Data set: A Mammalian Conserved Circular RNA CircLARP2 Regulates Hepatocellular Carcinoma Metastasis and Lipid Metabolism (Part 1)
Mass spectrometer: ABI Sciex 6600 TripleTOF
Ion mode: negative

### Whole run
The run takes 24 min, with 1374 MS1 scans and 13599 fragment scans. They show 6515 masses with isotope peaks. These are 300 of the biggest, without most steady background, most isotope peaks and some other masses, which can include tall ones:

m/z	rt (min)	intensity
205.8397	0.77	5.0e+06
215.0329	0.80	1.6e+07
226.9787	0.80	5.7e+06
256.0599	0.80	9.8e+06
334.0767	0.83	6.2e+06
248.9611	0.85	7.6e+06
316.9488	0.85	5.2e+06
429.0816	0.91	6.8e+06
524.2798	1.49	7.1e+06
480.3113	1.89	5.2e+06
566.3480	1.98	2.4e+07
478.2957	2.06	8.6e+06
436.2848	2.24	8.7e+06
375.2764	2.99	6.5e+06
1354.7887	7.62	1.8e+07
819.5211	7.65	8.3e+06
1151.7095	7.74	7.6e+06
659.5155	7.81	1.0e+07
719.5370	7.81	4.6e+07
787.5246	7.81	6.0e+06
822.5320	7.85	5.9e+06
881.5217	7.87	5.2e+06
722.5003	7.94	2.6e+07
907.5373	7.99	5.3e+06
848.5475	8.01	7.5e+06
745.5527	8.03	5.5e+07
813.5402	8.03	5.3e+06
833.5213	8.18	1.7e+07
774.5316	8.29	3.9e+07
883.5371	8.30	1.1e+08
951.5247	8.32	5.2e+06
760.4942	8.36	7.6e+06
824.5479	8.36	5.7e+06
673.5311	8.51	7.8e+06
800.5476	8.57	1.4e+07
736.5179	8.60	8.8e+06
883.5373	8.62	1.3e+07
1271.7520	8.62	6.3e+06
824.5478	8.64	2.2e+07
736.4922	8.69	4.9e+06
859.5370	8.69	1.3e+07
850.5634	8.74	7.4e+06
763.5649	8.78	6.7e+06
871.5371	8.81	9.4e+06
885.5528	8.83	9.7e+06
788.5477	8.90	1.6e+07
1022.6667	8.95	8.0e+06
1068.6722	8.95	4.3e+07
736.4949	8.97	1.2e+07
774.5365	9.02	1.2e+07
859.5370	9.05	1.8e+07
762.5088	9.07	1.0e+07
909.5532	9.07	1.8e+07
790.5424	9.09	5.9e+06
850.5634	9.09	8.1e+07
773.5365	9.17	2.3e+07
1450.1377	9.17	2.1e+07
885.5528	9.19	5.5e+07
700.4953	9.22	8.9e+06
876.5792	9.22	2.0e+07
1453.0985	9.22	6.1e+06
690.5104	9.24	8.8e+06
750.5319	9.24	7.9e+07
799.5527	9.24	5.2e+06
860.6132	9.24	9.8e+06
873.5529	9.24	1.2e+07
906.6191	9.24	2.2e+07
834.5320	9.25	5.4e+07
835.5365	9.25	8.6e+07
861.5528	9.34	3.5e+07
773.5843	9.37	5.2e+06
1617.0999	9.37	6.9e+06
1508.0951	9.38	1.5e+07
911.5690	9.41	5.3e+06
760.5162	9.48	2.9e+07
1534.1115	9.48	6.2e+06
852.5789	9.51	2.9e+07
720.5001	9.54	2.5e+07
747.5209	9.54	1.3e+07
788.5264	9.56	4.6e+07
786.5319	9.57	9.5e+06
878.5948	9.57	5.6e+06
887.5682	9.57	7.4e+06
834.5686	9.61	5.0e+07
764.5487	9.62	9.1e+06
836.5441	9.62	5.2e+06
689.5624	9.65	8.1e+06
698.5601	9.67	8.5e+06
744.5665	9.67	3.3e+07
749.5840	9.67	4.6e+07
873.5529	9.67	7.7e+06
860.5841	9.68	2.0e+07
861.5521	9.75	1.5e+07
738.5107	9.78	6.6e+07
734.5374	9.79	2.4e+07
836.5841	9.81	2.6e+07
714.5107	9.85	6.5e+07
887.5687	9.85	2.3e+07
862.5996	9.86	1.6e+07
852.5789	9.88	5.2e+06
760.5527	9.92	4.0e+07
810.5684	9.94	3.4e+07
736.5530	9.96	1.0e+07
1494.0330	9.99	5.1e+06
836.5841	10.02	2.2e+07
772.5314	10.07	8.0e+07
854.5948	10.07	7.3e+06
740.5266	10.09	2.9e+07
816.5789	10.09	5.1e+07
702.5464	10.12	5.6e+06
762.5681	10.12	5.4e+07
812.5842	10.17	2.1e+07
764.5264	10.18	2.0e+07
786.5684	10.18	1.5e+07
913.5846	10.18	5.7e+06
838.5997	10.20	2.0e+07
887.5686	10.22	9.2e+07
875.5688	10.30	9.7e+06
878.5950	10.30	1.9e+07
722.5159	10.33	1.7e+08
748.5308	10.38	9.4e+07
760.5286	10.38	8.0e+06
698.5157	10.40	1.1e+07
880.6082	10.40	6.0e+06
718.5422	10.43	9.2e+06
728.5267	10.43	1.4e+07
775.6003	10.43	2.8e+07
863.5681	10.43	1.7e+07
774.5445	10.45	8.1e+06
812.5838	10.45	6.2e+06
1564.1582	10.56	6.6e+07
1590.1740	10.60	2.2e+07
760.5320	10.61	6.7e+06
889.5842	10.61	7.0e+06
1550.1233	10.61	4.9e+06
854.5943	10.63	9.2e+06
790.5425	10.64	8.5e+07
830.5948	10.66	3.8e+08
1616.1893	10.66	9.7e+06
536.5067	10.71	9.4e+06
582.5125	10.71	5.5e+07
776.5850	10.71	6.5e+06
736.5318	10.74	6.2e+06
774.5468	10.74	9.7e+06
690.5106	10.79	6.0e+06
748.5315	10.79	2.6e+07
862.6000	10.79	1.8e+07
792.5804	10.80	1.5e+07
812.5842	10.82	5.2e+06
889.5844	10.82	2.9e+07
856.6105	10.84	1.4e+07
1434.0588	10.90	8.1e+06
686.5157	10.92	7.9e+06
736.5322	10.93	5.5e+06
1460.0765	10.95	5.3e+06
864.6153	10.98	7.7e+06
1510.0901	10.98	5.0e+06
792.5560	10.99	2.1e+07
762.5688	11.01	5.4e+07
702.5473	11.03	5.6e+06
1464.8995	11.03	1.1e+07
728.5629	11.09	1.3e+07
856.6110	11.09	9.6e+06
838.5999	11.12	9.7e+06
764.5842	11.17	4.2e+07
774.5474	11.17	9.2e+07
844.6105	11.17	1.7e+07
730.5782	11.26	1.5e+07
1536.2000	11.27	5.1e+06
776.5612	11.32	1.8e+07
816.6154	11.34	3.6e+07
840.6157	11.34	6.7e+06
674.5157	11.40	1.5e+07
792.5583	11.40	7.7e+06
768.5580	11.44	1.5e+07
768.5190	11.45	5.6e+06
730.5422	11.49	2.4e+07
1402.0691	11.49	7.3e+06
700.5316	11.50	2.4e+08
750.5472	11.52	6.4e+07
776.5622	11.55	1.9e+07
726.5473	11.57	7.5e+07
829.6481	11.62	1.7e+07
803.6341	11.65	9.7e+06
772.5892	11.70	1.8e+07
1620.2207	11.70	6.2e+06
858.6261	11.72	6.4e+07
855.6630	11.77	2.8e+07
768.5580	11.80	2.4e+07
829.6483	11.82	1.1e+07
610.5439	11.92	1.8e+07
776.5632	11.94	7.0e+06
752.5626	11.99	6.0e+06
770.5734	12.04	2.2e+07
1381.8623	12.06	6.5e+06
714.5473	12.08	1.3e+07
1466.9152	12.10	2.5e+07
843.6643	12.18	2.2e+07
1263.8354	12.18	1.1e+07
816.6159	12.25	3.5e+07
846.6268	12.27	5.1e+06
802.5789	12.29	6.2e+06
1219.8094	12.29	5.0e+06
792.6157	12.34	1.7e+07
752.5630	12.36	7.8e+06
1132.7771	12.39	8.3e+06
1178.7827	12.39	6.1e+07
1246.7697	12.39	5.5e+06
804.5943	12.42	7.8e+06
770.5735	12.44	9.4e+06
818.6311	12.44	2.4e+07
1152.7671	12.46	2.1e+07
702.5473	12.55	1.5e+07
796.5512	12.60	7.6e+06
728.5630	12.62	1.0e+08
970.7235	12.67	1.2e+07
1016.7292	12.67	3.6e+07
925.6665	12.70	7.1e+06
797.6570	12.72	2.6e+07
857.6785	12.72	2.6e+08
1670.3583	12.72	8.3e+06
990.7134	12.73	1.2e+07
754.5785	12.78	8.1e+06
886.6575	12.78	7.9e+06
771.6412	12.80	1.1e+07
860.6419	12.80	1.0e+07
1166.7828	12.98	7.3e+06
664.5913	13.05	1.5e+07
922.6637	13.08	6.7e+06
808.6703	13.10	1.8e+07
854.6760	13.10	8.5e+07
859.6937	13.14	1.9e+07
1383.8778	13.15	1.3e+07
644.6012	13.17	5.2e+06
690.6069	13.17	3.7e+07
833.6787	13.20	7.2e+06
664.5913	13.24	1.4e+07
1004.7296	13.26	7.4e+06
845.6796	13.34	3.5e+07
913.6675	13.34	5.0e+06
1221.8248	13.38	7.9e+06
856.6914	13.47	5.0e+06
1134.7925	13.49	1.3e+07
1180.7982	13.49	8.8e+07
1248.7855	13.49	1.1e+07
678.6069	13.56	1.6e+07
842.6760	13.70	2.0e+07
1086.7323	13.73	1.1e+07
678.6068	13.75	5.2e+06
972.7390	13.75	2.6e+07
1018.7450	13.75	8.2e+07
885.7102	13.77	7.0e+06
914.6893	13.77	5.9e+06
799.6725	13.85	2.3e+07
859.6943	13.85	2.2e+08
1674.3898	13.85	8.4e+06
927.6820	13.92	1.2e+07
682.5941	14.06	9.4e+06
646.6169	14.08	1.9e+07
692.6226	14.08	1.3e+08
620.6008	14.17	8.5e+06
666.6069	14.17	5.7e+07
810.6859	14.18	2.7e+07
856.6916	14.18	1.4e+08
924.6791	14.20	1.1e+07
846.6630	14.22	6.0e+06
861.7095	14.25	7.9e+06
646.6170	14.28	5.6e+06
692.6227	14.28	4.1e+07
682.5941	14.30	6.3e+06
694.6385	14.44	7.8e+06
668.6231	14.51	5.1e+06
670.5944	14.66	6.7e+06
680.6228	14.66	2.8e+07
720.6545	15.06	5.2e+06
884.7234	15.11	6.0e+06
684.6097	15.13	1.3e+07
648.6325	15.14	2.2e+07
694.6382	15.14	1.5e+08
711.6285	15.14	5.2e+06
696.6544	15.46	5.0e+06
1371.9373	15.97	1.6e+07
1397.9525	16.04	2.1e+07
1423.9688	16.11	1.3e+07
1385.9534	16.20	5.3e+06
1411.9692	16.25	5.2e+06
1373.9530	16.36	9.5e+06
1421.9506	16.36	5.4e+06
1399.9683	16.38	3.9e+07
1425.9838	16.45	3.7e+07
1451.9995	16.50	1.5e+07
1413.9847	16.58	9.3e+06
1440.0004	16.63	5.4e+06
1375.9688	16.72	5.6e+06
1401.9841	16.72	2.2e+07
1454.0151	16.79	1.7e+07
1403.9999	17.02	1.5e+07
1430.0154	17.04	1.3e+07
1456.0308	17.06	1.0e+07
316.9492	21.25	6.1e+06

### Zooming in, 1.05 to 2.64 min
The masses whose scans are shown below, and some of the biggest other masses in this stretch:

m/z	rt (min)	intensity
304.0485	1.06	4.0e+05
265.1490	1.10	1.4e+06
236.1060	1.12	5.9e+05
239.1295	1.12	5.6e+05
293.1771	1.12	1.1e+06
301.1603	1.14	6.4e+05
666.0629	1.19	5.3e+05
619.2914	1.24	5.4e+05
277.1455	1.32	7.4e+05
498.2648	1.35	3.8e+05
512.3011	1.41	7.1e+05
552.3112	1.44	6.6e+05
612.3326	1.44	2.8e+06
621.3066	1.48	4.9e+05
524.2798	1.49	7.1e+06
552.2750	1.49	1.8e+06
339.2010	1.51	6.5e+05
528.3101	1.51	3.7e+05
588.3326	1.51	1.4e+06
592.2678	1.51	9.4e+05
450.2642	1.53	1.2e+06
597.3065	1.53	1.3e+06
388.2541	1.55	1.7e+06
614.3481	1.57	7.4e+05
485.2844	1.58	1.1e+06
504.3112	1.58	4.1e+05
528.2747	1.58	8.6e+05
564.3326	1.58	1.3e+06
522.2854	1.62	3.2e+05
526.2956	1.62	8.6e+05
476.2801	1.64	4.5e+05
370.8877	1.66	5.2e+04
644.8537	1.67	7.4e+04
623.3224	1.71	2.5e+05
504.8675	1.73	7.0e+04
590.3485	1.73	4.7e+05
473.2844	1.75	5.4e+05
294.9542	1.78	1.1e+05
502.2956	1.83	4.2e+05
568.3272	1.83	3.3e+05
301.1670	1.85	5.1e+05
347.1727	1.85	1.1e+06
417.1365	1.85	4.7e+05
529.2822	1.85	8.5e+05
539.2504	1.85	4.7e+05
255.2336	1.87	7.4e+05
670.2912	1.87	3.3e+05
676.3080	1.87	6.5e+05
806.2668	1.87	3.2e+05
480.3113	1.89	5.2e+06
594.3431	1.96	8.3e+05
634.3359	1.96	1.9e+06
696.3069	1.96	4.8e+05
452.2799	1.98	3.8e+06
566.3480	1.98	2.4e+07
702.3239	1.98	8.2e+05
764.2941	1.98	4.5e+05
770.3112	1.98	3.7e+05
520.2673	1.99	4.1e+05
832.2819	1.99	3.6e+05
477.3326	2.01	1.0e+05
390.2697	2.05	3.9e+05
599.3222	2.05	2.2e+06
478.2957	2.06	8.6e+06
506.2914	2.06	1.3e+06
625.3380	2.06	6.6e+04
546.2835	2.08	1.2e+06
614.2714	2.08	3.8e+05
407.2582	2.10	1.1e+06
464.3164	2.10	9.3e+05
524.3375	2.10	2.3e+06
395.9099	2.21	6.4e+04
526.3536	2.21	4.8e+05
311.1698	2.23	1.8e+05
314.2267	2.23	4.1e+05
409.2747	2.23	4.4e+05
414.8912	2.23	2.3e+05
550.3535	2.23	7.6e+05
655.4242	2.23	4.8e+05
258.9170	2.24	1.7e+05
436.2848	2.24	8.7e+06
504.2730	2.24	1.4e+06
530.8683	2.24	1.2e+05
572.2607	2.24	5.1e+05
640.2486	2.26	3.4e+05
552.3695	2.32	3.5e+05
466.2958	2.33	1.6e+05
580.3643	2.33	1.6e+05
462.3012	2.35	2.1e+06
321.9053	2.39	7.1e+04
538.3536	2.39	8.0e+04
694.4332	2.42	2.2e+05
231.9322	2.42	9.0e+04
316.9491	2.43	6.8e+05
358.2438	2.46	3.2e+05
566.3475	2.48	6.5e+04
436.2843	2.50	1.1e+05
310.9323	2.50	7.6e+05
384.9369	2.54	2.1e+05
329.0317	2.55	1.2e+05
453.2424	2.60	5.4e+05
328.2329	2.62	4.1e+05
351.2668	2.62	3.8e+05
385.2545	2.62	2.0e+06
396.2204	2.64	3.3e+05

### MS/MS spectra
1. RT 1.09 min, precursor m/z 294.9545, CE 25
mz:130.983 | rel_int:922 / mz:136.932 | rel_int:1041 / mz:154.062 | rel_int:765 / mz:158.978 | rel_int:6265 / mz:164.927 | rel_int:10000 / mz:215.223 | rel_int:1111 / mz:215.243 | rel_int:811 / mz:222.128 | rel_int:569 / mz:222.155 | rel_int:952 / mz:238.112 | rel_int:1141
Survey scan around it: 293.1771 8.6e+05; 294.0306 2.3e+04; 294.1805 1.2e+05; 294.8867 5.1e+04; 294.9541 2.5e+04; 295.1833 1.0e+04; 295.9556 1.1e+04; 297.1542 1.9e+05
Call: Likely inorganic or metal-containing ion. Confidence 0.80. The spectrum may be mixed.

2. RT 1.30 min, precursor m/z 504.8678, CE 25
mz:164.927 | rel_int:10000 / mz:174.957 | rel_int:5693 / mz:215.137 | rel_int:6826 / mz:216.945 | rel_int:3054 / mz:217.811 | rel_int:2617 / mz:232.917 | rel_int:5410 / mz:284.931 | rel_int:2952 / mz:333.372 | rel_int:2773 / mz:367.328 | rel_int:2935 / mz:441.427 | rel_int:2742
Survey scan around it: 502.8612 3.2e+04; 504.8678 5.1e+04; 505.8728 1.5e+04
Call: Likely inorganic or metal-containing ion. Confidence 0.65.

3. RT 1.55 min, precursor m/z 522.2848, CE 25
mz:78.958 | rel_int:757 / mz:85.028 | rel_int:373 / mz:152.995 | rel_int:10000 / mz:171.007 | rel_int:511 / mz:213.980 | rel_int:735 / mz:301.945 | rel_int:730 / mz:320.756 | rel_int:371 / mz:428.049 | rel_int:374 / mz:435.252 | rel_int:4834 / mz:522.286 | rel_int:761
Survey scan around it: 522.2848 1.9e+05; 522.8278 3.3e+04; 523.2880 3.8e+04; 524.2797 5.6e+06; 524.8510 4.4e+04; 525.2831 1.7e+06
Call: Composition C24H45NO9P-; not identified further. Confidence 1.00.
Peak assignments:
- m/z 152.995 C3H6O5P-
- m/z 171.007 C3H8O6P-
- m/z 435.252 C21H40O7P-
- m/z 522.286 C24H45NO9P- precursor

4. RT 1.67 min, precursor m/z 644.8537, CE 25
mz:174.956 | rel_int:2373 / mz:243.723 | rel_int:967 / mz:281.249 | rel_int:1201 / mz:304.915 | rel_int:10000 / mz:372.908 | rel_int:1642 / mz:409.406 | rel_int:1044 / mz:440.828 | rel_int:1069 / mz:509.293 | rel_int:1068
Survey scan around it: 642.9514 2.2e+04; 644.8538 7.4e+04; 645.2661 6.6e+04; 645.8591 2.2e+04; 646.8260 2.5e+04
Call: Likely inorganic or metal-containing ion. Confidence 0.80.

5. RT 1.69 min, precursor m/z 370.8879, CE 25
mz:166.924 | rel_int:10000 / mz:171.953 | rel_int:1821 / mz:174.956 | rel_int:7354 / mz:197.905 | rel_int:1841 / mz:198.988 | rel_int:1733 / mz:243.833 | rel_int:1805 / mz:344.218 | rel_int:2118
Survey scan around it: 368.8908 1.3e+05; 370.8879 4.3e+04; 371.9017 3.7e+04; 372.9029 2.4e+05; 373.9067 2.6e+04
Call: Likely inorganic or metal-containing ion. Confidence 0.65.

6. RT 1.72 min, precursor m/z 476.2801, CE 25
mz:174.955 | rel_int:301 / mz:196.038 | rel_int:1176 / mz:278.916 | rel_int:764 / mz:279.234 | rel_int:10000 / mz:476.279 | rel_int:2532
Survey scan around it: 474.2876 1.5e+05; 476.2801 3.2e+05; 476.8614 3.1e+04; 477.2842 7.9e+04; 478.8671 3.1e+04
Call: Level 3: LPE 18:2 | C23H44NO7P | [M-H]-. Double-bond position and branching are not determined.
Peak assignments:
- m/z 196.038 C5H11NO5P-
- m/z 279.234 C18H31O2-
- m/z 476.279 C23H43NO7P- precursor

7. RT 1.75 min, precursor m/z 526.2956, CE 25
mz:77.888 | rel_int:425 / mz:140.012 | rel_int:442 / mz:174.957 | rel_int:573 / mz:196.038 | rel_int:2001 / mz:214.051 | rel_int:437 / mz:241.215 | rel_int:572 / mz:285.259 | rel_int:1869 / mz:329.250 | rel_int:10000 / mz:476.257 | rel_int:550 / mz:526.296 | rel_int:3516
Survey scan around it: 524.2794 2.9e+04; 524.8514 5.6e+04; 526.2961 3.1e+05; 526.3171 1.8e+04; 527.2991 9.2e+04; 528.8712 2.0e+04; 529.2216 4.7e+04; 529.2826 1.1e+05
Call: LPE 22:5, C27H46NO7P, [M-H]-; lysophosphatidylethanolamine by its class-specific fragments. Double-bond position and branching are not determined.
Peak assignments:
- m/z 140.012 C2H7NO4P-
- m/z 196.038 C5H11NO5P-
- m/z 214.051 C12H8NO3-
- m/z 285.259 C21H33-
- m/z 329.250 C22H33O2-
- m/z 526.296 C27H45NO7P- precursor

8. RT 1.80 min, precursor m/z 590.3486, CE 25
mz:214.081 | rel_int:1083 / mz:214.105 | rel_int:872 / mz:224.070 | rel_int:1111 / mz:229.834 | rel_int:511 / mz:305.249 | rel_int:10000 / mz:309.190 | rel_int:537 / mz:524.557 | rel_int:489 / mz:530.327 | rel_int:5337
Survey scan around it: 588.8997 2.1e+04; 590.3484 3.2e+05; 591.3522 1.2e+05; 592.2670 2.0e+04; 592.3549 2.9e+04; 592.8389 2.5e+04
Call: [M+HCOO]- of LPC 20:3, C28H52NO7P (rule-based lipid annotation). The chain is known only by its carbons and double bonds.
Peak assignments:
- m/z 224.070 C7H15NO5P-
- m/z 305.249 C20H33O2-
- m/z 530.327 C27H49NO7P-

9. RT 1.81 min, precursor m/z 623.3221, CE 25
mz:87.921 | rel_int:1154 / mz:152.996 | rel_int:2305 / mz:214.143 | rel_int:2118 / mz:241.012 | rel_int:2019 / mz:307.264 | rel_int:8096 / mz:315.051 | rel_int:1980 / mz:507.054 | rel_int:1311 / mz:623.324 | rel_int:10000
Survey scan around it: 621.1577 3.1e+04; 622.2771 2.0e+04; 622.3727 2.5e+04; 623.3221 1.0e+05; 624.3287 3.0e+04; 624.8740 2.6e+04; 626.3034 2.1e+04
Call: LPI 20:2, C29H53O12P, [M-H]-; lysophosphatidylinositol by its class-specific fragments. Double-bond position and branching are not determined.
Peak assignments:
- m/z 152.996 C3H6O5P-
- m/z 241.012 C6H10O8P-
- m/z 315.051 C16H11O7-
- m/z 623.324 C29H52O12P- precursor

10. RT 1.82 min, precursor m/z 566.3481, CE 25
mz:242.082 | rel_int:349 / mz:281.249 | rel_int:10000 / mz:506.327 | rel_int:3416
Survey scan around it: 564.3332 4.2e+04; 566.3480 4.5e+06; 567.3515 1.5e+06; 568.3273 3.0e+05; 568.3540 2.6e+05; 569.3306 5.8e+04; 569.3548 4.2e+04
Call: C27H53NO9P-; most likely C26H52NO7P as [M+HCOO]-. No structure assigned. Confidence 0.99. Likely class: Glycerophospholipids.
Peak assignments:
- m/z 281.249 C18H33O2-
- m/z 506.327 C25H49NO7P-

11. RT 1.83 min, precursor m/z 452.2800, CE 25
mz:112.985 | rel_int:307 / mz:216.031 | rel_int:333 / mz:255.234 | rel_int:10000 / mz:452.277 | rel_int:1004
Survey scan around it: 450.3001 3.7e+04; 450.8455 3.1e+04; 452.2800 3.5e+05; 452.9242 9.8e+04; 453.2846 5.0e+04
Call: [M-H]- of LPE 16:0, C21H44NO7P (rule-based lipid annotation).
Peak assignments:
- m/z 255.234 C16H31O2-
- m/z 452.277 C21H43NO7P- precursor

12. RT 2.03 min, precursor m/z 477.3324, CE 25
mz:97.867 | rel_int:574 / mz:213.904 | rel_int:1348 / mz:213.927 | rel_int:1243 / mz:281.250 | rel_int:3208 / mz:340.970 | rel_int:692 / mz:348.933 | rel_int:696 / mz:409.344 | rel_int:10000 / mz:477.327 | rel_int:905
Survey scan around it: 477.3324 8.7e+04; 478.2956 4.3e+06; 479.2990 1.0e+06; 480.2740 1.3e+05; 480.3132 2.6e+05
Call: Best ion formula, uncertain: C25H46N2NaO5-. Another ion of the same compound would help confirm this. Confidence 0.50.
Peak assignments:
- m/z 409.344 C24H45N2O3-

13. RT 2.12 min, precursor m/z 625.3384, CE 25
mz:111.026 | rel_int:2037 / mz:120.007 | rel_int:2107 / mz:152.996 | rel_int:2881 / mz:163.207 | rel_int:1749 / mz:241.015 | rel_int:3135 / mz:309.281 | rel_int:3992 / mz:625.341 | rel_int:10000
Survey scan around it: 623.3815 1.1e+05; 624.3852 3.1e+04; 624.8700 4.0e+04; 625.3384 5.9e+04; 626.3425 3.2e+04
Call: Likely the lipid LPI 20:1 (C29H55O12P, [M-H]-). Confidence 0.72.
Peak assignments:
- m/z 152.996 C3H6O5P-
- m/z 309.281 C20H37O2-
- m/z 625.341 C29H54O12P- precursor

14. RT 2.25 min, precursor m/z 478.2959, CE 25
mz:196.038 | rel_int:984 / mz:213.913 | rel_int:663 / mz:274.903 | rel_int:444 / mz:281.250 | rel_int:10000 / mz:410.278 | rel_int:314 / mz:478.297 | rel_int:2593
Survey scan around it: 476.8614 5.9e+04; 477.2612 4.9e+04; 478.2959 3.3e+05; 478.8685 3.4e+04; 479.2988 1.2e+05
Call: lysophosphatidylethanolamine; LPE 18:1; C23H46NO7P; [M-H]-. The chain is known only by its carbons and double bonds.
Peak assignments:
- m/z 281.250 C18H33O2-
- m/z 478.297 C23H45NO7P- precursor

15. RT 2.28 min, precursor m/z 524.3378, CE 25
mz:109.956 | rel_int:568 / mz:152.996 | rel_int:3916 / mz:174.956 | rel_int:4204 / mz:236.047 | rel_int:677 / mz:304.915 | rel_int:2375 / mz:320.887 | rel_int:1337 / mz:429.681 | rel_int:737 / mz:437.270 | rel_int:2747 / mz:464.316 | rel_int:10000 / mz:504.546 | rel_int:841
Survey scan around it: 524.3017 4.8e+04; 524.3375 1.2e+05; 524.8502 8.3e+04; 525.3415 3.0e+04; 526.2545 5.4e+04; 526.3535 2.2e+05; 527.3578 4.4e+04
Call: Composition C25H51NO8P-; not identified further. Confidence 1.00. Likely class: Glycerophospholipids.
Peak assignments:
- m/z 152.996 C3H6O5P-
- m/z 437.270 C21H42O7P-
- m/z 464.316 C23H47NO6P-

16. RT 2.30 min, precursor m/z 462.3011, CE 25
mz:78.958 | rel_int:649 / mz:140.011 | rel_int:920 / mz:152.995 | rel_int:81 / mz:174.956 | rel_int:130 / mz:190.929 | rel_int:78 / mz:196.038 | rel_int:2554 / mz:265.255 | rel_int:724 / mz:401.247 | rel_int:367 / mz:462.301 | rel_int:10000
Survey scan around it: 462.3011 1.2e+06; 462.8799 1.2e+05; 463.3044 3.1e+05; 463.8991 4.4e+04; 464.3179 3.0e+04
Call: Composition C23H45NO6P-; not identified further. Confidence 0.99. Likely class: Glycerophospholipids.
Peak assignments:
- m/z 140.011 C2H7NO4P-
- m/z 196.038 C5H11NO5P-
- m/z 265.255 C18H33O-
- m/z 401.247 C21H38O5P-
- m/z 462.301 C23H45NO6P- precursor

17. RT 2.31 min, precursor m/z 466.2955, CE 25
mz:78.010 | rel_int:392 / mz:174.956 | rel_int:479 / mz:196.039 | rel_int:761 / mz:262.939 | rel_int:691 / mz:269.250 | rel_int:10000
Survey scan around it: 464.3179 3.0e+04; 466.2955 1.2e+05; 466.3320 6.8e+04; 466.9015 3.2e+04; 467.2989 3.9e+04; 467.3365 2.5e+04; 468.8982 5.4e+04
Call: lysophosphatidylethanolamine; LPE 17:0; C22H46NO7P; [M-H]-. The spectrum gives chain length, not branching or attachment site.
Peak assignments:
- m/z 196.039 C5H11NO5P-
- m/z 269.250 C17H33O2-

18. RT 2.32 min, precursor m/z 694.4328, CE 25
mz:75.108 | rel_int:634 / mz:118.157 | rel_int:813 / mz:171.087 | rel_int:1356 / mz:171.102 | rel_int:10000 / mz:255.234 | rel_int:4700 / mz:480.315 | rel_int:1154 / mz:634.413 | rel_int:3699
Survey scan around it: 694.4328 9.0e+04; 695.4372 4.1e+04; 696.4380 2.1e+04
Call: Lipid PC 25:1;O (C33H64NO9P, [M+HCOO]-); chains and positions are not fixed. Confidence 0.98.
Peak assignments:
- m/z 171.102 C9H15O3-
- m/z 255.234 C16H31O2-

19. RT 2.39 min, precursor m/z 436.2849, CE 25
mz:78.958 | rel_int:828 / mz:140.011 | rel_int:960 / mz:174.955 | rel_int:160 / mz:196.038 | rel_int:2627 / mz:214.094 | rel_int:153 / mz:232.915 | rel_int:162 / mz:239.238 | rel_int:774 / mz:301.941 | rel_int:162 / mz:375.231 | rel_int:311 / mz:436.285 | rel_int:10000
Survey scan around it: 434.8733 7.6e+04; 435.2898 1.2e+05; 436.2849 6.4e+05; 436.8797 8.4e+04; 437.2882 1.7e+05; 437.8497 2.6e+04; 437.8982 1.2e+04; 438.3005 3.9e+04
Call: Composition C21H43NO6P-; not identified further. Confidence 0.99. Likely class: Glycerophospholipids.
Peak assignments:
- m/z 140.011 C2H7NO4P-
- m/z 196.038 C5H11NO5P-
- m/z 239.238 C16H31O-
- m/z 375.231 C19H36O5P-
- m/z 436.285 C21H43NO6P- precursor

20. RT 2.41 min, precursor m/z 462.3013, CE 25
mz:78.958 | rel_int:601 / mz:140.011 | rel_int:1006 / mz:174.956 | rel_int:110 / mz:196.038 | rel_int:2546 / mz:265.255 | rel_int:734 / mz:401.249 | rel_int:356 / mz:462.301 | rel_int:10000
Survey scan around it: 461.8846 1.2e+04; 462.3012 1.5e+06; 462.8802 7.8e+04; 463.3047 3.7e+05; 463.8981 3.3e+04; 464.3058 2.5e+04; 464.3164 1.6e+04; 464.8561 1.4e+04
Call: Composition C23H45NO6P-; not identified further. Confidence 0.99.
Peak assignments:
- m/z 140.011 C2H7NO4P-
- m/z 196.038 C5H11NO5P-
- m/z 265.255 C18H33O-
- m/z 462.301 C23H45NO6P- precursor

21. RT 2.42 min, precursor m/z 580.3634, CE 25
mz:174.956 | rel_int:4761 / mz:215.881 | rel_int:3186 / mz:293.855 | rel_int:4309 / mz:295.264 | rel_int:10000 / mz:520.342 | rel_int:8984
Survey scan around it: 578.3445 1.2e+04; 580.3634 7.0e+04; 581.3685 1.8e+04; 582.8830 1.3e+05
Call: lysophosphatidylcholine; LPC 19:1; C27H54NO7P; [M+HCOO]-. Double-bond position and branching are not determined.
Peak assignments:
- m/z 295.264 C19H35O2-
- m/z 520.342 C26H51NO7P-

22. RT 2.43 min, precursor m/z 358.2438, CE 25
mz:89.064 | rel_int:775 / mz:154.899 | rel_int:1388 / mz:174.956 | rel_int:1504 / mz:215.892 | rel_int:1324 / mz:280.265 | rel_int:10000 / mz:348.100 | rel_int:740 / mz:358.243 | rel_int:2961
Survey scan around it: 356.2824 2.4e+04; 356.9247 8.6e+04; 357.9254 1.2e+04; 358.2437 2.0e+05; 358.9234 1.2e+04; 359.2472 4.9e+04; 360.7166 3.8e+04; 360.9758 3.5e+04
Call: C19H36NO3S-; most likely C19H37NO3S as [M-H]-. No structure assigned. Confidence 0.91. Likely class: Carboxylic acids and derivatives.
Possible structures for C19H37NO3S [M-H]- (probability):
- 46% N-palmitoyl-cysteine, CCCCCCCCCCCCCCCC(=O)NC(CS)C(=O)O
- 54% other
Peak assignments:
- m/z 280.265 C18H34NO-
- m/z 358.243 C19H36NO3S- precursor

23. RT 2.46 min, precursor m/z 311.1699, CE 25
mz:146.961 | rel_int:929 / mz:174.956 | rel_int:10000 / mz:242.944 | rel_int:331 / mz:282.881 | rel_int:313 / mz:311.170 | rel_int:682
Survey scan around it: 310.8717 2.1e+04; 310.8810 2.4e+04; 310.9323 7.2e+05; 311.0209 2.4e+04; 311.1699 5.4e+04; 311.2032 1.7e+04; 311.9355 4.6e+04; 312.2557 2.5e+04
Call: Best ion formula, uncertain: C17H27O3S-. The call may need more than this one scan. Some main peaks are unassigned, so the spectrum may be mixed. The spectrum may be mixed.

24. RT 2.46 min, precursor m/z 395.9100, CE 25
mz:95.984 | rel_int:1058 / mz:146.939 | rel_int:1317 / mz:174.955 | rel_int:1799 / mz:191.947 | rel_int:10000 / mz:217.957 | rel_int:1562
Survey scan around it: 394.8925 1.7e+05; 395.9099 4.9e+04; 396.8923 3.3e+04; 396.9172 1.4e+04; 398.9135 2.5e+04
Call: Likely inorganic or metal-containing ion. Confidence 0.65.

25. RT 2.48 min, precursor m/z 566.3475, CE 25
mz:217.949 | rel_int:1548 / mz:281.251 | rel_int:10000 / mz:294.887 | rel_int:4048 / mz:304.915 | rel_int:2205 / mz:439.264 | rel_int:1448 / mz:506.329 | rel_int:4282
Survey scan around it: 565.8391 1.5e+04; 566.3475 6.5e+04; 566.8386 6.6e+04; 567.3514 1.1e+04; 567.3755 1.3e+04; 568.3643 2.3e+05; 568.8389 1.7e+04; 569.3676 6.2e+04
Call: Composition C27H53NO9P-; not identified further. The spectrum may be mixed.

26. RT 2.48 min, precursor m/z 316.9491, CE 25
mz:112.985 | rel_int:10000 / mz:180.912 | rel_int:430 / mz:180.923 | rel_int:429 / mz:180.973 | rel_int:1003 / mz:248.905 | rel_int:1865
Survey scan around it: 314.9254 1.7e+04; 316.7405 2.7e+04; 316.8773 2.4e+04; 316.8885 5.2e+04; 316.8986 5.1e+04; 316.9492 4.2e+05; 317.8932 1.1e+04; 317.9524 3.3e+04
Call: Likely inorganic or metal-containing ion. Confidence 0.80.

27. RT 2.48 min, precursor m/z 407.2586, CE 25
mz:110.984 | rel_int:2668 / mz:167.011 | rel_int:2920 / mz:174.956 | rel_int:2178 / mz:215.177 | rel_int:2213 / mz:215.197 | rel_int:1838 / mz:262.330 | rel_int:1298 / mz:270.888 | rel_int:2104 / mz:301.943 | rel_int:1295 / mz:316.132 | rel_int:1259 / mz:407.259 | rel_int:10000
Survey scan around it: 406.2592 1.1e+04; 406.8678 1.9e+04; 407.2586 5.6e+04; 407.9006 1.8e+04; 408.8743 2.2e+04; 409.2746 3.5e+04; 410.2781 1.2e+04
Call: Composition C20H40O6P-; not identified further. This scan alone may not settle the call. Some main peaks are unassigned, so the spectrum may be mixed.

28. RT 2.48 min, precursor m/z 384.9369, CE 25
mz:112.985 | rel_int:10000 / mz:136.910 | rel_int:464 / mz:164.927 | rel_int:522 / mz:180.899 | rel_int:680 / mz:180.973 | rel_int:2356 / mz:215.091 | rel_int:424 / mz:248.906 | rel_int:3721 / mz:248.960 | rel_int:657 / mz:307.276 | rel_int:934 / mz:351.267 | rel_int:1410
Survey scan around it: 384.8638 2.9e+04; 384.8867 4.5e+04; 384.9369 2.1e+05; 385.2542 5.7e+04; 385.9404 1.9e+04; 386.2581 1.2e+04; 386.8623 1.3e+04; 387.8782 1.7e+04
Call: Likely inorganic or metal-containing ion. Confidence 0.80.

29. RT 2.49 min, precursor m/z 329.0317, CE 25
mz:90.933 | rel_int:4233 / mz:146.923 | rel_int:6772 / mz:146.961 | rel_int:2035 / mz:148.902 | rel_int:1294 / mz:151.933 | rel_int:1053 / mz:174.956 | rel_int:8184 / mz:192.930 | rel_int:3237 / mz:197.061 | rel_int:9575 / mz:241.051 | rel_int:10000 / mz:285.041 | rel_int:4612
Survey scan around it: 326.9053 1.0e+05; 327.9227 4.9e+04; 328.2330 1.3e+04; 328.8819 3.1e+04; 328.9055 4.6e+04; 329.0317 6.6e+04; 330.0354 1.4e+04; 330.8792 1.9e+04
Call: C16H9O8-; most likely C16H10O8 as [M-H]-. No structure assigned. Some main peaks are unassigned, so the spectrum may be mixed. The spectrum may be mixed.

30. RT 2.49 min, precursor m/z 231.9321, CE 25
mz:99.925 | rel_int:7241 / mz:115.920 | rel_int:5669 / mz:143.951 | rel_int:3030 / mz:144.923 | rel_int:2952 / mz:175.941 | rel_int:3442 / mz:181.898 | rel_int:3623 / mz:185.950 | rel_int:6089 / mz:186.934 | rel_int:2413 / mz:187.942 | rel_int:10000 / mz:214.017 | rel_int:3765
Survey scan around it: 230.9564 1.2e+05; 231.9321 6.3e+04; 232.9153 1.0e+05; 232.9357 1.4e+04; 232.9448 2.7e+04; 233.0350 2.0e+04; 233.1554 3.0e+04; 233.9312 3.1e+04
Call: Likely inorganic or metal-containing ion. Confidence 0.80.

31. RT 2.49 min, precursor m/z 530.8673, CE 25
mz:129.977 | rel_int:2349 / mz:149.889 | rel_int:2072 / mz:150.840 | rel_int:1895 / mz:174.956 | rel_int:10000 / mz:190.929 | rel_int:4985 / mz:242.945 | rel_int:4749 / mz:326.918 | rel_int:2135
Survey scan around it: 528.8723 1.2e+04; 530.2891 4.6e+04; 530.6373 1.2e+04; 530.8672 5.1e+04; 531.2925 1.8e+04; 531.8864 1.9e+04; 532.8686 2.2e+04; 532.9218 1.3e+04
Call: Likely inorganic or metal-containing ion. Confidence 0.80.

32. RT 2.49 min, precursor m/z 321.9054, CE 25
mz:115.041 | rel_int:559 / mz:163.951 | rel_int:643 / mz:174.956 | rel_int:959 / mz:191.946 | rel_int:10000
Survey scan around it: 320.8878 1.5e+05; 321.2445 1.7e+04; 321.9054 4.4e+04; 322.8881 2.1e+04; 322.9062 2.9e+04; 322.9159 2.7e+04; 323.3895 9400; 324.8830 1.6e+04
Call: Likely inorganic or metal-containing ion. Confidence 0.80.

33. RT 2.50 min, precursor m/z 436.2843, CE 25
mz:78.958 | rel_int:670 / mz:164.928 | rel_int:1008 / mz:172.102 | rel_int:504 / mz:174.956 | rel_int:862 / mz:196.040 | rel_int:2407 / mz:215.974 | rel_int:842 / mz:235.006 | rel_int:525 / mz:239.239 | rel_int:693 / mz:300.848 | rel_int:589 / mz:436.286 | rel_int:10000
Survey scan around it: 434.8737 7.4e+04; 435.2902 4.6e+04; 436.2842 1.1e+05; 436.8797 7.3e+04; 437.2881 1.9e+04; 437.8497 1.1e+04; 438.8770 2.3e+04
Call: Best ion formula, uncertain: C21H43NO6P-. Confidence 0.73.
Peak assignments:
- m/z 78.958 O3P-
- m/z 196.040 C5H11NO5P-
- m/z 239.239 C16H31O-
- m/z 436.286 C21H43NO6P- precursor

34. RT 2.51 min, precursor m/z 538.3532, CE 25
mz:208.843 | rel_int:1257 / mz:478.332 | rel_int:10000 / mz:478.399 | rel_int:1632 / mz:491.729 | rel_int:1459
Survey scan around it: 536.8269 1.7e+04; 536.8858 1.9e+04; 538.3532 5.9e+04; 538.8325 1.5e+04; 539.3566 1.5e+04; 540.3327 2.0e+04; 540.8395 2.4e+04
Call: Composition C26H53NO8P-; not identified further. Confidence 0.96.
Peak assignments:
- m/z 478.332 C24H49NO6P-

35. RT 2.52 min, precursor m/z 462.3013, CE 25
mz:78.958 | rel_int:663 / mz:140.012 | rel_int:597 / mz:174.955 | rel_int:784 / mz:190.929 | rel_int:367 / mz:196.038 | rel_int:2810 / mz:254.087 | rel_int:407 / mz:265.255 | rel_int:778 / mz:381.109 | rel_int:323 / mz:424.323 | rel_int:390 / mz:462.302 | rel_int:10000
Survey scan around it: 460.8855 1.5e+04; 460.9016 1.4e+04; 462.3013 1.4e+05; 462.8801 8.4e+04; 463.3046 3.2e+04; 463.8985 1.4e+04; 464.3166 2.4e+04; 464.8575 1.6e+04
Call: Composition C23H45NO6P-; not identified further.

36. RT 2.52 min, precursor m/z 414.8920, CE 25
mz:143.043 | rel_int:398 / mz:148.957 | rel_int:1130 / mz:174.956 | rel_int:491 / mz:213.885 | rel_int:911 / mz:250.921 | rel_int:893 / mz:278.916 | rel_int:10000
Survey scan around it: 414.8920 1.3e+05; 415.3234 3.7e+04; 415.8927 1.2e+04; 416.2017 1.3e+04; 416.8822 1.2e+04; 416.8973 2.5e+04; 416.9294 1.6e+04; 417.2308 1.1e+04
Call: Likely inorganic or metal-containing ion. Confidence 0.80.

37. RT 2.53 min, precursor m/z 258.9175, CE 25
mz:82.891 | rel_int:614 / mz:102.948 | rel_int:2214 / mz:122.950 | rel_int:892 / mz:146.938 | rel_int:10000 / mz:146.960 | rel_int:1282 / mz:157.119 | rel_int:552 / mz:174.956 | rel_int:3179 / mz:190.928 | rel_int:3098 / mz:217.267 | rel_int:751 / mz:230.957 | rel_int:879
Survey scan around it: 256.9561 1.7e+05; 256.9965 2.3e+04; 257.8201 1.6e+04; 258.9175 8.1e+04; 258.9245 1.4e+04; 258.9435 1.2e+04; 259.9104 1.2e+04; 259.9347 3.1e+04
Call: Likely inorganic or metal-containing ion. Confidence 0.80.

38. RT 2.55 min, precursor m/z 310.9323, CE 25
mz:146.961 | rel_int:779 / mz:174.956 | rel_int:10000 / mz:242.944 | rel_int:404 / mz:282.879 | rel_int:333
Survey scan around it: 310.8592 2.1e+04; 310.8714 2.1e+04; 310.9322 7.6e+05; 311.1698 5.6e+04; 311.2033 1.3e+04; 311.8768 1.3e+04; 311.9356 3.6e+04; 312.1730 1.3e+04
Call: Likely inorganic or metal-containing ion. Confidence 0.80.

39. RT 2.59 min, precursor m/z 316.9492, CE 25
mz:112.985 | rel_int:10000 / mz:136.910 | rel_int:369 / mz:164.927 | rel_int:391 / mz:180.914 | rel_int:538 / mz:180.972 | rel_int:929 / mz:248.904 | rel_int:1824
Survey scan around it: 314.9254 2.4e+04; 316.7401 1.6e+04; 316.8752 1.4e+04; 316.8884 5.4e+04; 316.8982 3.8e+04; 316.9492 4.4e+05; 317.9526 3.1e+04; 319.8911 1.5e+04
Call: Likely inorganic or metal-containing ion. Confidence 0.80.

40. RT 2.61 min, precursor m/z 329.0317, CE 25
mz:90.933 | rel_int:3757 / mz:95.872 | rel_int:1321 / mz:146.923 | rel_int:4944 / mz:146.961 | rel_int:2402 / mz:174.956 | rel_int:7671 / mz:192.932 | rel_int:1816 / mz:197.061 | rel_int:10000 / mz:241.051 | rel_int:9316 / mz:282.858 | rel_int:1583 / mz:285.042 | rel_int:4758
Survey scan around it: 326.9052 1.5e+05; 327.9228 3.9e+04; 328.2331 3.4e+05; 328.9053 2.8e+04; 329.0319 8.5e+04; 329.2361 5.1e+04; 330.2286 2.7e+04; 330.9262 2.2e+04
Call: C16H9O8-; most likely C16H10O8 as [M-H]-. No structure assigned. Some main peaks are unassigned, so the spectrum may be mixed.

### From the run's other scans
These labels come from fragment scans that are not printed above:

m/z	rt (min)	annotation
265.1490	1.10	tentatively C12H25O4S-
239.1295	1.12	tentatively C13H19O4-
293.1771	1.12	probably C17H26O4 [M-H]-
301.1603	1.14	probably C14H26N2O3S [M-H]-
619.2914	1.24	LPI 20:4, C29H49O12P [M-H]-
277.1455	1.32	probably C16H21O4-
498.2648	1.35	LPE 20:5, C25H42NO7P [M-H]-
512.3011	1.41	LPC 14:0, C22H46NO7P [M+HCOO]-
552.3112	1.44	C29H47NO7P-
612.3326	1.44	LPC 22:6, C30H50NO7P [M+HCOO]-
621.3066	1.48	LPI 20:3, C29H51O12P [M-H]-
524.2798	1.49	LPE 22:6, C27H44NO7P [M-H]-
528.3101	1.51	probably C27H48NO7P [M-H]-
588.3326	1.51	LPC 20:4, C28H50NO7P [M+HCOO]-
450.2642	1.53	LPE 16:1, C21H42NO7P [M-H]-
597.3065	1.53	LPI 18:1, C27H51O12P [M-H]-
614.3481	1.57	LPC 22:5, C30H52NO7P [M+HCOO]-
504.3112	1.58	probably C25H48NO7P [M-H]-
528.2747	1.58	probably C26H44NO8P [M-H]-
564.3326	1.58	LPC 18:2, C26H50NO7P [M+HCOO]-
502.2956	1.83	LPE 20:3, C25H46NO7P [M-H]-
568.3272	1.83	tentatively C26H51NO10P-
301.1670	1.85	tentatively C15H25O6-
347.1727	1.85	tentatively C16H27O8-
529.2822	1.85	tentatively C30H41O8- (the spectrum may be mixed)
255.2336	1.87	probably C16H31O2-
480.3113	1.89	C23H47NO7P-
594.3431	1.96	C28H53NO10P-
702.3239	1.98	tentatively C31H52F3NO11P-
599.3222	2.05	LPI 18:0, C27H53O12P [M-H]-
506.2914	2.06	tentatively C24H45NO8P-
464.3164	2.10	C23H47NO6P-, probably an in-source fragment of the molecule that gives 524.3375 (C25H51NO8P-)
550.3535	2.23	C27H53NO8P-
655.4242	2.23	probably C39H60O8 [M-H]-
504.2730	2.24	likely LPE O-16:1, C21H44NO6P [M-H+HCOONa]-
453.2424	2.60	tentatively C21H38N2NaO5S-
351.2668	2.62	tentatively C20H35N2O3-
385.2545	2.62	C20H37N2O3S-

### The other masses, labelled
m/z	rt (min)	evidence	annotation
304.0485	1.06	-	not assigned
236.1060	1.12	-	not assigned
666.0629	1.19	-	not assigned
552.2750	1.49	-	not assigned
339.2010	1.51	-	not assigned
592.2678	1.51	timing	probably [M-H+HCOONa]- of the molecule that gives 524.2798 (LPE 22:6)
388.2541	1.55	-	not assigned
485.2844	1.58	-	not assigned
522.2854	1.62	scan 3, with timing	probably [M+HCOO]- of the molecule that gives 476.2801 (LPE 18:2)
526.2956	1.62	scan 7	LPE 22:5, C27H46NO7P [M-H]-
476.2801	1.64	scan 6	LPE 18:2, C23H44NO7P [M-H]-
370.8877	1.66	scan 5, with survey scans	probably an isotope peak of 368.8908
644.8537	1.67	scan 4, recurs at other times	probably an inorganic or metal-containing ion (perhaps background, or a peak's tail)
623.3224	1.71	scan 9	LPI 20:2, C29H53O12P [M-H]-
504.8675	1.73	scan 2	probably an inorganic or metal-containing ion
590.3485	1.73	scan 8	LPC 20:3, C28H52NO7P [M+HCOO]-
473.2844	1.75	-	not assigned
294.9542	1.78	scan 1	probably an inorganic or metal-containing ion
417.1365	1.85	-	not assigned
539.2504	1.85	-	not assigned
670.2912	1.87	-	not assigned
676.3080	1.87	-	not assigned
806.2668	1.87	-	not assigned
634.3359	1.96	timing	probably [M+HCOO+HCOONa]- of the molecule that gives 566.3480 (C26H52NO7P)
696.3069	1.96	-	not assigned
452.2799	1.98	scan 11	LPE 16:0, C21H44NO7P [M-H]-
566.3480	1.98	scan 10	probably C26H52NO7P [M+HCOO]-
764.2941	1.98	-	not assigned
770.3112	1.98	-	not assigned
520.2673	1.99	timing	probably [M-H+HCOONa]- of the molecule that gives 452.2799 (LPE 16:0)
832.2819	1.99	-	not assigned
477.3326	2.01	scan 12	tentatively C25H46N2NaO5-
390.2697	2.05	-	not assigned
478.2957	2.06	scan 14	LPE 18:1, C23H46NO7P [M-H]-
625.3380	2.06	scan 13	likely LPI 20:1, C29H55O12P [M-H]-
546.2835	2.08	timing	probably [M-H+HCOONa]- of the molecule that gives 478.2957 (LPE 18:1)
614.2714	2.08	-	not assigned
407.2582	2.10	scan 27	probably C20H40O6P- (the spectrum may be mixed)
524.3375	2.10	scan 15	C25H51NO8P-
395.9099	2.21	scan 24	probably an inorganic or metal-containing ion
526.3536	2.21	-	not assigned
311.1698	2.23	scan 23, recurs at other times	tentatively C17H27O3S- (the spectrum may be mixed) (perhaps background, or a peak's tail)
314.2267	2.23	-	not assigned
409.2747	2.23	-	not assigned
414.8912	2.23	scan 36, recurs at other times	probably an inorganic or metal-containing ion (perhaps background, or a peak's tail)
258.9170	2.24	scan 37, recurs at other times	probably an inorganic or metal-containing ion (perhaps background, or a peak's tail)
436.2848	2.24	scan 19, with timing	probably [M-H]- of the molecule that gives 504.2730 (likely LPE O-16:1)
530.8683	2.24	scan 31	probably an inorganic or metal-containing ion
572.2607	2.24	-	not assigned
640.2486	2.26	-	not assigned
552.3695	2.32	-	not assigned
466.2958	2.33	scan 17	LPE 17:0, C22H46NO7P [M-H]-
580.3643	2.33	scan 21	LPC 19:1, C27H54NO7P [M+HCOO]-
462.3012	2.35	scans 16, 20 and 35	C23H45NO6P-
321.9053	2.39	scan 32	probably an inorganic or metal-containing ion
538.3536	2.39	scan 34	C26H53NO8P-
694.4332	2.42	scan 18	PC 25:1;O, C33H64NO9P [M+HCOO]-
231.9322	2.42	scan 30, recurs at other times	probably an inorganic or metal-containing ion (perhaps background, or a peak's tail)
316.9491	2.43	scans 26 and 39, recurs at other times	probably an inorganic or metal-containing ion (perhaps background, or a peak's tail)
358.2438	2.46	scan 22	probably C19H37NO3S [M-H]-
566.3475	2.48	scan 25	probably C27H53NO9P- (the spectrum may be mixed)
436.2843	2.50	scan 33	tentatively C21H43NO6P-
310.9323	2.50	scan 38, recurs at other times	probably an inorganic or metal-containing ion (perhaps background, or a peak's tail)
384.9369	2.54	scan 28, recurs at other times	probably an inorganic or metal-containing ion (perhaps background, or a peak's tail)
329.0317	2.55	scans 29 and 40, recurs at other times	probably C16H10O8 [M-H]- (the spectrum may be mixed) (perhaps background, or a peak's tail)
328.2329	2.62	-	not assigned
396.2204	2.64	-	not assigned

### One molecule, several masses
- At 1.49 min, 2 masses probably come from one molecule, LPE 22:6 (C27H44NO7P): 524.2798 [M-H]- and 592.2678 [M-H+HCOONa]-.
- At 1.64 min, 2 masses probably come from one molecule, LPE 18:2 (C23H44NO7P): 476.2801 [M-H]- and 522.2854 [M+HCOO]-.
- At 1.98 min, 2 masses probably come from one molecule, LPE 16:0 (C21H44NO7P): 452.2799 [M-H]- and 520.2673 [M-H+HCOONa]-.
- At 1.98 min, 2 masses probably come from one molecule, C26H52NO7P: 566.3480 [M+HCOO]- and 634.3359 [M+HCOO+HCOONa]-.
- At 2.06 min, 2 masses probably come from one molecule, LPE 18:1 (C23H46NO7P): 478.2957 [M-H]- and 546.2835 [M-H+HCOONa]-.
- At 2.24 min, 2 masses probably come from one molecule, likely LPE O-16:1 (C21H44NO6P): 504.2730 [M-H+HCOONa]- and 436.2848 [M-H]-.